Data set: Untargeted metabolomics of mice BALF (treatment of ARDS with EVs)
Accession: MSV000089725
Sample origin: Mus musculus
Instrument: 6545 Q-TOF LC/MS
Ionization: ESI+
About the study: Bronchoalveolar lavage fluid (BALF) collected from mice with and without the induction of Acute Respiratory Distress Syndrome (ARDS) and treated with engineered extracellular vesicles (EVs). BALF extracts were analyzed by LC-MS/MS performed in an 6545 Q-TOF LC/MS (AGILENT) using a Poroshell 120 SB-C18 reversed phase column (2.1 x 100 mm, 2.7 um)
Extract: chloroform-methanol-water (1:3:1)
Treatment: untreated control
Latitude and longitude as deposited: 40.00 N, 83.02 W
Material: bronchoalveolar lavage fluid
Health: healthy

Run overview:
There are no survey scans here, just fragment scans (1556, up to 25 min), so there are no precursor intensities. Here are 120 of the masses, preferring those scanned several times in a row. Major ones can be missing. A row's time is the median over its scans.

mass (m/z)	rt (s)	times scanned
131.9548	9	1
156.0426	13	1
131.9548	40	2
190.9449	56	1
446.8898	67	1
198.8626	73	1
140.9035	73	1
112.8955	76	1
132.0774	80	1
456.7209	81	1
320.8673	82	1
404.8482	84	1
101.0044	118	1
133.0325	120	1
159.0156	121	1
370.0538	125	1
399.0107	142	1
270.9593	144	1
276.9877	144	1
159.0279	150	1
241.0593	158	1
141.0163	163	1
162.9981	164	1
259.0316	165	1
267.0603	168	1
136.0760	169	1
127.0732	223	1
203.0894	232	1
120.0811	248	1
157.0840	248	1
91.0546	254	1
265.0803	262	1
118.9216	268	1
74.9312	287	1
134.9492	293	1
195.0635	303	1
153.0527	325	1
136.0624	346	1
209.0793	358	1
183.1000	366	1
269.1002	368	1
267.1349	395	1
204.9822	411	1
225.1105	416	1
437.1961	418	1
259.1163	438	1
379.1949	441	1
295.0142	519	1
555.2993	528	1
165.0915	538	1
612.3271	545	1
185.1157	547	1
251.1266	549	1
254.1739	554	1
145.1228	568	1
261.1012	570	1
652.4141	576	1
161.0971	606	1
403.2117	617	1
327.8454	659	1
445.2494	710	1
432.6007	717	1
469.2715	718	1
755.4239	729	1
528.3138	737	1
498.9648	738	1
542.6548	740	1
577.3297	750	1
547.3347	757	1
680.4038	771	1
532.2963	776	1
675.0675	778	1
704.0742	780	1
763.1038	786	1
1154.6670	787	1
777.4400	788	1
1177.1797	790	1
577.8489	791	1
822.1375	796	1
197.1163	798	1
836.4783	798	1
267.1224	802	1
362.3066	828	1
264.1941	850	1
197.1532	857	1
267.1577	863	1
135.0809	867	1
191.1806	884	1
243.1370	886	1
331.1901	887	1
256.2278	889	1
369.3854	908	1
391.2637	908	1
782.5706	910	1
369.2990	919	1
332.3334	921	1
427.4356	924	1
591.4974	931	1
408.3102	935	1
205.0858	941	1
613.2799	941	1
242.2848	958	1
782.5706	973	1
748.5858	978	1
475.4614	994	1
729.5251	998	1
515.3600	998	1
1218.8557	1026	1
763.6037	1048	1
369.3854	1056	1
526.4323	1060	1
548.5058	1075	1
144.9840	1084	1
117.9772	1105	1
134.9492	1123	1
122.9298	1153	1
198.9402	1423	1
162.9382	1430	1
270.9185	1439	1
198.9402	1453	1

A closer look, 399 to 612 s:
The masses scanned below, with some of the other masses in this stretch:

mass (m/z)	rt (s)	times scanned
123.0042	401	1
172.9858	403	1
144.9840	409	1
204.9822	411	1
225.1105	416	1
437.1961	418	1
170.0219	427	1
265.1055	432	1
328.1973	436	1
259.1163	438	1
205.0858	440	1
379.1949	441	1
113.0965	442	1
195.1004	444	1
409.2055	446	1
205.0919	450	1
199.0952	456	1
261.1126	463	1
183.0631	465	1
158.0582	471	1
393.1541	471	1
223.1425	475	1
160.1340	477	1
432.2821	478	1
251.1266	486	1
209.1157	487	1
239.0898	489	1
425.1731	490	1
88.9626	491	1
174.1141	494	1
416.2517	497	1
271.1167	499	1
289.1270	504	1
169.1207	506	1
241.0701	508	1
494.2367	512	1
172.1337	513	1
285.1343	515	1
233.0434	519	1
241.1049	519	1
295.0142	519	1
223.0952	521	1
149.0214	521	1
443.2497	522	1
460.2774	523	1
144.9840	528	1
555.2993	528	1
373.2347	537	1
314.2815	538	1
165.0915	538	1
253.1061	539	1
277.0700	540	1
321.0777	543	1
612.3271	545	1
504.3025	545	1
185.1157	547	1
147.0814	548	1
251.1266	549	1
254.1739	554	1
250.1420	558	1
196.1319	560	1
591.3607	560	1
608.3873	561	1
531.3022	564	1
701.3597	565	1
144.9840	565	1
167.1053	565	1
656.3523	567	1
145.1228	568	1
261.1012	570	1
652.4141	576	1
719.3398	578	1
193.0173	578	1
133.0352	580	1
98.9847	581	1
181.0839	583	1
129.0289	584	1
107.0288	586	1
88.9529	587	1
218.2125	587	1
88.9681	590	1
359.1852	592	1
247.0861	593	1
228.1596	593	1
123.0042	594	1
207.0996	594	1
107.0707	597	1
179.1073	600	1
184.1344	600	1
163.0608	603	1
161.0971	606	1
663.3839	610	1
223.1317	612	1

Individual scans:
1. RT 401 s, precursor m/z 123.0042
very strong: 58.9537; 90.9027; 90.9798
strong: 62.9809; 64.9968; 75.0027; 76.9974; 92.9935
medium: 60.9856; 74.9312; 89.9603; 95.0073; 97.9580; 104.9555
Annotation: Neutral losses: CH2O to 92.9935, CH2O2 to 76.9974. No confident formula. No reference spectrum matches.

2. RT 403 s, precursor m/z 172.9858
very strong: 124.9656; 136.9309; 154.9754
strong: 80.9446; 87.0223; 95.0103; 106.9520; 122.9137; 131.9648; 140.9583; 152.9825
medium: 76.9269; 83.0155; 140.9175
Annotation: Likely inorganic or metal-containing ion. Confidence 0.65.

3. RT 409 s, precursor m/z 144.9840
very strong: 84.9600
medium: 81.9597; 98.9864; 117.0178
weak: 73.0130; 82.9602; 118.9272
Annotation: Likely inorganic or metal-containing ion. Confidence 0.80.

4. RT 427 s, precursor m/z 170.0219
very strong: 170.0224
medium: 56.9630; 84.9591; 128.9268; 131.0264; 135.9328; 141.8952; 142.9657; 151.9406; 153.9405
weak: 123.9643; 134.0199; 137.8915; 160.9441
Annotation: Likely inorganic or metal-containing ion. Confidence 0.65.

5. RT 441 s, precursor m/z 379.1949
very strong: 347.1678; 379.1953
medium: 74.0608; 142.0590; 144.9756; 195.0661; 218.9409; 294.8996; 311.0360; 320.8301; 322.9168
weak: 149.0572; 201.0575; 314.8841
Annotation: Ion formula probably C22H24FN4O+. Confidence 0.57.
Fragment ions: 74.0608: C3H8NO+ | 195.0661: C11H7N4+ (loss of C11H17FO) | 201.0575: C10H6FN4+ (loss of C12H18O) | 347.1678: C21H20FN4+ (loss of CH4O) | 379.1953: precursor
Ranked candidates for C22H23FN4O [M+H]+: COC1CCC2(CC1)Cc1ccc(-c3cncnc3)cc1C21C=C(F)C(N)=N1 14% | something else 86%

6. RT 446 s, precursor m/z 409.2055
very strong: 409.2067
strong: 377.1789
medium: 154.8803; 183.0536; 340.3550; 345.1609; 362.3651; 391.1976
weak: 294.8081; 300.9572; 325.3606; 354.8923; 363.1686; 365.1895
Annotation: Ion formula probably C23H26FN4O2+.

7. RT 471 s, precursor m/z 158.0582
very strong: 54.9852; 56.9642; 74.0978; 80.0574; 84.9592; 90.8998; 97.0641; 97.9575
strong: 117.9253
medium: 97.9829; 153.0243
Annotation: Ion formula probably C8H9NNaO+. Some main peaks are unassigned, so the spectrum may be mixed.

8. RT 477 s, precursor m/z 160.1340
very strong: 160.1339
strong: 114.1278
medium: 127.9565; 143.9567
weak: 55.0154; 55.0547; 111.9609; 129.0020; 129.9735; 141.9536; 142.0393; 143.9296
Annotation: The ion is C8H18NO2+. Confidence 0.99. Class: Carboxylic acids and derivatives.
Fragment ions: 55.0547: C4H7+ (loss of C4H11NO2) | 114.1278: C7H16N+ (loss of CH2O2) | 160.1339: precursor

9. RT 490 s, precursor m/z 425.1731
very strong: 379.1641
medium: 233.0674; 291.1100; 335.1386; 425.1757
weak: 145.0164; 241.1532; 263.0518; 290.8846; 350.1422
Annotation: Ion formula probably C23H25N2O6+.

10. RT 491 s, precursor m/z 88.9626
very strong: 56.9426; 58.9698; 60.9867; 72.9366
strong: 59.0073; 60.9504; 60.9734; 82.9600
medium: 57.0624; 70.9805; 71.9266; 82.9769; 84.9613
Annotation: Likely inorganic or metal-containing ion. Confidence 0.80.

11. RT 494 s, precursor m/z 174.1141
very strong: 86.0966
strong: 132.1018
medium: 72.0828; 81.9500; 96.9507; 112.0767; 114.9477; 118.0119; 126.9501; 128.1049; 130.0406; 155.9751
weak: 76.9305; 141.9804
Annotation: Ion formula probably C8H16NO3+. A better scan would help confirm this. Confidence 0.80.
Fragment ions: 86.0966: C5H12N+ (loss of C3H4O3) | 112.0767: C6H10NO+ (loss of C2H6O2) | 132.1018: C6H14NO2+ (loss of C2H2O)
Ranked candidates for C8H15NO3 [M+H]+: N-acetyl-l-leucine, CC(=O)NC(CC(C)C)C(=O)O 24% | N-Acetyl-allo-isoleucine, CCC(C)C(NC(C)=O)C(=O)O 9% | N-acetyl-d-norleucine, CCCCC(NC(C)=O)C(=O)O 3% | something else 64%

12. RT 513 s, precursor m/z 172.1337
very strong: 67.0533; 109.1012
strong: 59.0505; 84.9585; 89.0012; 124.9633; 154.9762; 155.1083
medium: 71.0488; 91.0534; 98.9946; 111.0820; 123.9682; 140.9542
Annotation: The ion is C9H18NO2+. A better scan would help confirm this.

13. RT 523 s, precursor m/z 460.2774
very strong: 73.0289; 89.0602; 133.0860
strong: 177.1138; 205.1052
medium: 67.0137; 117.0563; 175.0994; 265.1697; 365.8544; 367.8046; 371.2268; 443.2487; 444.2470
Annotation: Ion C19H42NO11+, likely [M+NH4]+ of C19H38O11; structure open. Confidence 0.92. Class: Carboxylic acids and derivatives.
Fragment ions: 73.0289: C3H5O2+ | 89.0602: C4H9O2+ | 133.0860: C6H13O3+ | 443.2487: C19H39O11+ (loss of NH3)
Ranked candidates for C19H38O11 [M+NH4]+: O=COCCOCCOCCOCCOCCOCCOCCOCCOCCO (in silico) 21% | something else 79%

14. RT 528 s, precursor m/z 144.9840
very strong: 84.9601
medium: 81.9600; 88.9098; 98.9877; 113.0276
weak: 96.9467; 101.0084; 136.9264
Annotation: Likely inorganic or metal-containing ion. Confidence 0.80.

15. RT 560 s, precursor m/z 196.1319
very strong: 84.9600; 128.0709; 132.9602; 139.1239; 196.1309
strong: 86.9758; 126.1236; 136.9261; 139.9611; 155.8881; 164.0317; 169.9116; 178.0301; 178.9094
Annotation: No confident formula. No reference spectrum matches.

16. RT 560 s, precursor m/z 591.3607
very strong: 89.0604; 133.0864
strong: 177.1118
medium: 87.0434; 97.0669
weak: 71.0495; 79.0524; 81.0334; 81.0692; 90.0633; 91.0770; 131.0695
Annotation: Best structure, with high confidence: HO-PEG13-OH, OCCOCCOCCOCCOCCOCCOCCOCCOCCOCCOCCOCCOCCO (C26H54O14, [M+H]+). Confidence 0.93. Class: Organooxygen compounds.
Fragment ions: 81.0334: C5H5O+ | 81.0692: C6H9+ | 87.0434: C4H7O2+ | 89.0604: C4H9O2+ (*CCOCCO) | 133.0864: C6H13O3+ (*CCOCCOCCO) | 177.1118: C8H17O4+ (*CCOCCOCCOCCO)
Ranked candidates for C26H54O14 [M+H]+: HO-PEG13-OH, OCCOCCOCCOCCOCCOCCOCCOCCOCCOCCOCCOCCOCCO 93% | something else 7%

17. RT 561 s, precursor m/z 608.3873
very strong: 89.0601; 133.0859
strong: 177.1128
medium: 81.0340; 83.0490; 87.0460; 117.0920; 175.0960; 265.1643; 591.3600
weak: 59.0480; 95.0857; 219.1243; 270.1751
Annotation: Appears at about the same time as scan 16, and together they fit one molecule, C26H54O14, as [M+H]+ there and [M+NH4]+ here. Best structure, with high confidence: HO-PEG13-OH, OCCOCCOCCOCCOCCOCCOCCOCCOCCOCCOCCOCCOCCO (C26H54O14, [M+NH4]+). Confidence 0.92.
Fragment ions: 81.0340: C5H5O+ | 83.0490: C5H7O+ | 89.0601: C4H9O2+ (*CCOCCO) | 95.0857: C7H11+ | 117.0920: C6H13O2+ | 133.0859: C6H13O3+ (*CCOCCOCCO) | 175.0960: C8H15O4+ | 177.1128: C8H17O4+ (*CCOCCOCCOCCO) | 265.1643: C12H25O6+ (*CCOCCOCCOCCOCCOCCO) | 591.3600: C26H55O14+ (loss of NH3)
Ranked candidates for C26H54O14 [M+NH4]+: HO-PEG13-OH, OCCOCCOCCOCCOCCOCCOCCOCCOCCOCCOCCOCCOCCO 92% | something else 8%

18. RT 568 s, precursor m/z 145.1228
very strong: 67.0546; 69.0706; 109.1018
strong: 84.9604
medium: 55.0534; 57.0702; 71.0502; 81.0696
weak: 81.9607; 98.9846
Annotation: Ion C8H17O2+, likely [M+H]+ of C8H16O2; structure open. Confidence 0.93.
Fragment ions: 55.0534: C4H7+ (loss of C4H10O2) | 57.0702: C4H9+ (loss of C4H8O2) | 67.0546: C5H7+ | 69.0706: C5H9+ (loss of C3H8O2) | 71.0502: C4H7O+ (loss of C4H10O) | 81.0696: C6H9+ | 109.1018: C8H13+ (loss of 2 H2O)

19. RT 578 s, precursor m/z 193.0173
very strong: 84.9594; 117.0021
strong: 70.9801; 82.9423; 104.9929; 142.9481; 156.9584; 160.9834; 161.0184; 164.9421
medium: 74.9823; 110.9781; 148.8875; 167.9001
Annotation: Likely inorganic or metal-containing ion. Confidence 0.65.

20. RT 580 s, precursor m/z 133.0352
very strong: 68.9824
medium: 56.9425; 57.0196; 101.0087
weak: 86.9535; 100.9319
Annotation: Reads as magnesium adduct ion (MgC3H9O4+). Confidence 0.74.

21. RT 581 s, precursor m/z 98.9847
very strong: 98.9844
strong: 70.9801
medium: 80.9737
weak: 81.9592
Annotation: Likely inorganic or metal-containing ion. Confidence 0.65.

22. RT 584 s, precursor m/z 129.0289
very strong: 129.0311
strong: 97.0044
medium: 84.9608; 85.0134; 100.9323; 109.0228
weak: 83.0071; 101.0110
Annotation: Likely inorganic or metal-containing ion. A better scan would help confirm this. Confidence 0.78.

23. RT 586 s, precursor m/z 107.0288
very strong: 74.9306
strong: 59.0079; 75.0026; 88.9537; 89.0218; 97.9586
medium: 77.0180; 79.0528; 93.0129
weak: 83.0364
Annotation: Neutral losses: CH2O to 77.0180, CH4O to 75.0026. No confident formula. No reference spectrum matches.

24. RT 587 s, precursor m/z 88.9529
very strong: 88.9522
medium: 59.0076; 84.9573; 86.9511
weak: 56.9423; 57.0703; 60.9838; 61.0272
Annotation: Likely inorganic or metal-containing ion. Confidence 0.80.

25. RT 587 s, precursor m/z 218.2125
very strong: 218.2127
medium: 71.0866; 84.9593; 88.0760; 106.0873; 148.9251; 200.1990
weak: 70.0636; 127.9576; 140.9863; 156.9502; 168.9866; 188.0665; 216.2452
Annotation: [M+H]+ of C12H27NO2; best candidate, uncertain: 2-[2-hydroxyethyl(octyl)amino]ethanol, CCCCCCCCN(CCO)CCO. A better scan would help confirm this. Confidence 0.54.
Fragment ions: 71.0866: C5H11+ (loss of C7H17NO2) | 88.0760: C4H10NO+ (loss of C8H18O) | 106.0873: C4H12NO2+ (loss of C8H16) | 218.2127: precursor
Ranked candidates: 2-[2-hydroxyethyl(octyl)amino]ethanol, CCCCCCCCN(CCO)CCO as [M+H]+ 54% | Dodecanoic acid, CCCCCCCCCCCC(=O)O as [M+NH4]+ 6% | something else 40%

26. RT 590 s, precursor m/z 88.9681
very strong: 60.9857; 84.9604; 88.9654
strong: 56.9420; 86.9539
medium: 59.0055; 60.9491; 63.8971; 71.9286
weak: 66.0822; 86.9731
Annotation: Likely inorganic or metal-containing ion. Confidence 0.80.

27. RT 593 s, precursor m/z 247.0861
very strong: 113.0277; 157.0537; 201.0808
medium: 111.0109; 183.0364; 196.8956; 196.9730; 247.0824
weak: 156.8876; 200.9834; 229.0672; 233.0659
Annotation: Reads as calcium adduct ion (CaC9H19O5+). Confidence 0.79.

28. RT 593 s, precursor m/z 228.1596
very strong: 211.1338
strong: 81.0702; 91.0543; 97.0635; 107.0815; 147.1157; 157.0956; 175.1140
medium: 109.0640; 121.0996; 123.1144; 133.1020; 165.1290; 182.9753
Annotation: Ion formula probably C12H22NO3+.

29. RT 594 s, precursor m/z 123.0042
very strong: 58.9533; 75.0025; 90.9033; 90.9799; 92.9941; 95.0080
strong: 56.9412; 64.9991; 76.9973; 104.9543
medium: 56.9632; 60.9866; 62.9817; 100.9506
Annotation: Likely inorganic or metal-containing ion. A better scan would help confirm this. Confidence 0.78.

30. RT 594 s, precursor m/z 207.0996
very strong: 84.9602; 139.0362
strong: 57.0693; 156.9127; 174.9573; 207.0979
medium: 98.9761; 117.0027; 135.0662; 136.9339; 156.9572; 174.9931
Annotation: Neutral losses: C5H8 to 139.0362. No confident formula. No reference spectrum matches.

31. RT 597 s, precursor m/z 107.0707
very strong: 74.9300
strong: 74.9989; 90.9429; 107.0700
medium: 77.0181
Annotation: Ion formula probably C4H11O3+.

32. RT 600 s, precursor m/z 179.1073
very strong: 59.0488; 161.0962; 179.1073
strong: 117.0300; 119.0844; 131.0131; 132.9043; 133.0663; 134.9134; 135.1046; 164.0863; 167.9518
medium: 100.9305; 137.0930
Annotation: Ion C11H15O2+, likely [M+H]+ of C11H14O2; structure open.

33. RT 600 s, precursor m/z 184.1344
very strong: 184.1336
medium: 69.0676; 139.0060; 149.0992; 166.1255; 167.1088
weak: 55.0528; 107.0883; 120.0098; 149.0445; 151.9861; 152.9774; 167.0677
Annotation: The ion is C10H18NO2+.

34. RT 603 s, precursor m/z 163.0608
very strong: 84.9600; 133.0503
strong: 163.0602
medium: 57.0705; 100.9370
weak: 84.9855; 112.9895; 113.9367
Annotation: Ion formula probably C6H11O5+.

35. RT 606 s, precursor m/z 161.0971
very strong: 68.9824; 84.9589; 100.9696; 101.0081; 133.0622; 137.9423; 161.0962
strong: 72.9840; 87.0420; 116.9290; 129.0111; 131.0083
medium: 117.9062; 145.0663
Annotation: Ion formula probably C11H13O+. A better scan would help confirm this. Some main peaks are unassigned, so the spectrum may be mixed.

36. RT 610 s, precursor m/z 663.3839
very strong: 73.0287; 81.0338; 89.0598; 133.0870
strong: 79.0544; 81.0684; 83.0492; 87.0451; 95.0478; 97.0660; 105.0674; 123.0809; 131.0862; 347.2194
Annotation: No confident formula. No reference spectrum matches.

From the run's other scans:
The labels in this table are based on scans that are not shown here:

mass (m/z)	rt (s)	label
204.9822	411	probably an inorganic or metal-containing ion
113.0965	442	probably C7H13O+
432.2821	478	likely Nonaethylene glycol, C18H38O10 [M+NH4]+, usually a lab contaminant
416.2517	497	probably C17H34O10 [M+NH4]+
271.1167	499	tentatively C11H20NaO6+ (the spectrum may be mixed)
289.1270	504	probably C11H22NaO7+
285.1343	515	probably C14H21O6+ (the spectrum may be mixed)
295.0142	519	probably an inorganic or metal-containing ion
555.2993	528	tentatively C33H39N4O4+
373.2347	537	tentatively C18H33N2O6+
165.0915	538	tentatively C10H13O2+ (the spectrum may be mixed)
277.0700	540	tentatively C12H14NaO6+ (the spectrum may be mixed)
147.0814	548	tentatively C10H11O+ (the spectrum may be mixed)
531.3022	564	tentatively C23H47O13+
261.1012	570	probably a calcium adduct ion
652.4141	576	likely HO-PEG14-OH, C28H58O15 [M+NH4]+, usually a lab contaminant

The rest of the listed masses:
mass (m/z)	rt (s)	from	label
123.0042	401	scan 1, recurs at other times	not assigned (perhaps background, or a peak's tail)
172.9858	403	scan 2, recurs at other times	probably an inorganic or metal-containing ion (perhaps background, or a peak's tail)
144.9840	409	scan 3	probably an inorganic or metal-containing ion
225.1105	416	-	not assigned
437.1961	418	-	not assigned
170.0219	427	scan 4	probably an inorganic or metal-containing ion
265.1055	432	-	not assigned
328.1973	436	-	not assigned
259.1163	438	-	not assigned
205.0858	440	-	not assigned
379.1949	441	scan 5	tentatively C22H24FN4O+
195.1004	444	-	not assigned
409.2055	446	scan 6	tentatively C23H26FN4O2+
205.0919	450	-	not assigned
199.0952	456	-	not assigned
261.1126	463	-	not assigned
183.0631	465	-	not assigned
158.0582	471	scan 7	tentatively C8H9NNaO+ (the spectrum may be mixed)
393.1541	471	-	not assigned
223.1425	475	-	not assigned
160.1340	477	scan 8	C8H18NO2+
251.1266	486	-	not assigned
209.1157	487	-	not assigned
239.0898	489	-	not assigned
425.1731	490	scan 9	tentatively C23H25N2O6+
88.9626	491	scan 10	probably an inorganic or metal-containing ion
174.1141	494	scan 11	tentatively C8H16NO3+
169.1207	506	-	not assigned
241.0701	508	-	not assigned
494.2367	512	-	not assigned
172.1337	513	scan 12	probably C9H18NO2+
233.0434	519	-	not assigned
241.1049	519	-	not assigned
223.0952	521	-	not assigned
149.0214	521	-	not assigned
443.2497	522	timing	probably [M+H]+ of the molecule that gives 460.2774 (C19H38O11)
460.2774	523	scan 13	probably C19H38O11 [M+NH4]+
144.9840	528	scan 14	probably an inorganic or metal-containing ion
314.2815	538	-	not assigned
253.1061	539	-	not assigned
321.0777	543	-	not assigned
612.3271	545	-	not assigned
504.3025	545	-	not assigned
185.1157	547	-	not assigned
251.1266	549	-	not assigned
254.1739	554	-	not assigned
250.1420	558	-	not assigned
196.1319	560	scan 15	not assigned
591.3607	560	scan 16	HO-PEG13-OH, C26H54O14 [M+H]+, usually a lab contaminant
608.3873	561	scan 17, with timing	probably [M+NH4]+ of the molecule that gives 591.3607 (HO-PEG13-OH), usually a lab contaminant
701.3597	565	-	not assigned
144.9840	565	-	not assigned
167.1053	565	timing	probably [M+Na]+ of the molecule that gives 145.1228 (C8H16O2)
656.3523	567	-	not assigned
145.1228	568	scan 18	probably C8H16O2 [M+H]+
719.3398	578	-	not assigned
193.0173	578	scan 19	probably an inorganic or metal-containing ion
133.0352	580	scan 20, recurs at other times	probably a magnesium adduct ion (perhaps background, or a peak's tail)
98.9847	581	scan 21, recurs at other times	probably an inorganic or metal-containing ion (perhaps background, or a peak's tail)
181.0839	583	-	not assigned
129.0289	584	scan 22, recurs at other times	probably an inorganic or metal-containing ion (perhaps background, or a peak's tail)
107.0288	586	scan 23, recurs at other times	not assigned (perhaps background, or a peak's tail)
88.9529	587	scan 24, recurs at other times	probably an inorganic or metal-containing ion (perhaps background, or a peak's tail)
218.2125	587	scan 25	tentatively 2-[2-hydroxyethyl(octyl)amino]ethanol, C12H27NO2 [M+H]+, usually a lab contaminant
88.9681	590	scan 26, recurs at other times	probably an inorganic or metal-containing ion (perhaps background, or a peak's tail)
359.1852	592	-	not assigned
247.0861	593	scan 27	probably a calcium adduct ion
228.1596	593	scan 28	tentatively C12H22NO3+
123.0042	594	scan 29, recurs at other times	probably an inorganic or metal-containing ion (perhaps background, or a peak's tail)
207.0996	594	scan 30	not assigned
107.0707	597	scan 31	tentatively C4H11O3+
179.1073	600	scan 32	probably C11H14O2 [M+H]+
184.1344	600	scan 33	probably C10H18NO2+
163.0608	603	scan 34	tentatively C6H11O5+
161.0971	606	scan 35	tentatively C11H13O+ (the spectrum may be mixed)
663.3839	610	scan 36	not assigned
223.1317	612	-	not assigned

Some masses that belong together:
- At 523 s, 2 masses probably come from one molecule, C19H38O11: 460.2774 [M+NH4]+ and 443.2497 [M+H]+.
- At 560 s, 2 masses probably come from one molecule, HO-PEG13-OH (C26H54O14), usually a lab contaminant: 591.3607 [M+H]+ and 608.3873 [M+NH4]+.
- At 568 s, 2 masses probably come from one molecule, C8H16O2: 145.1228 [M+H]+ and 167.1053 [M+Na]+.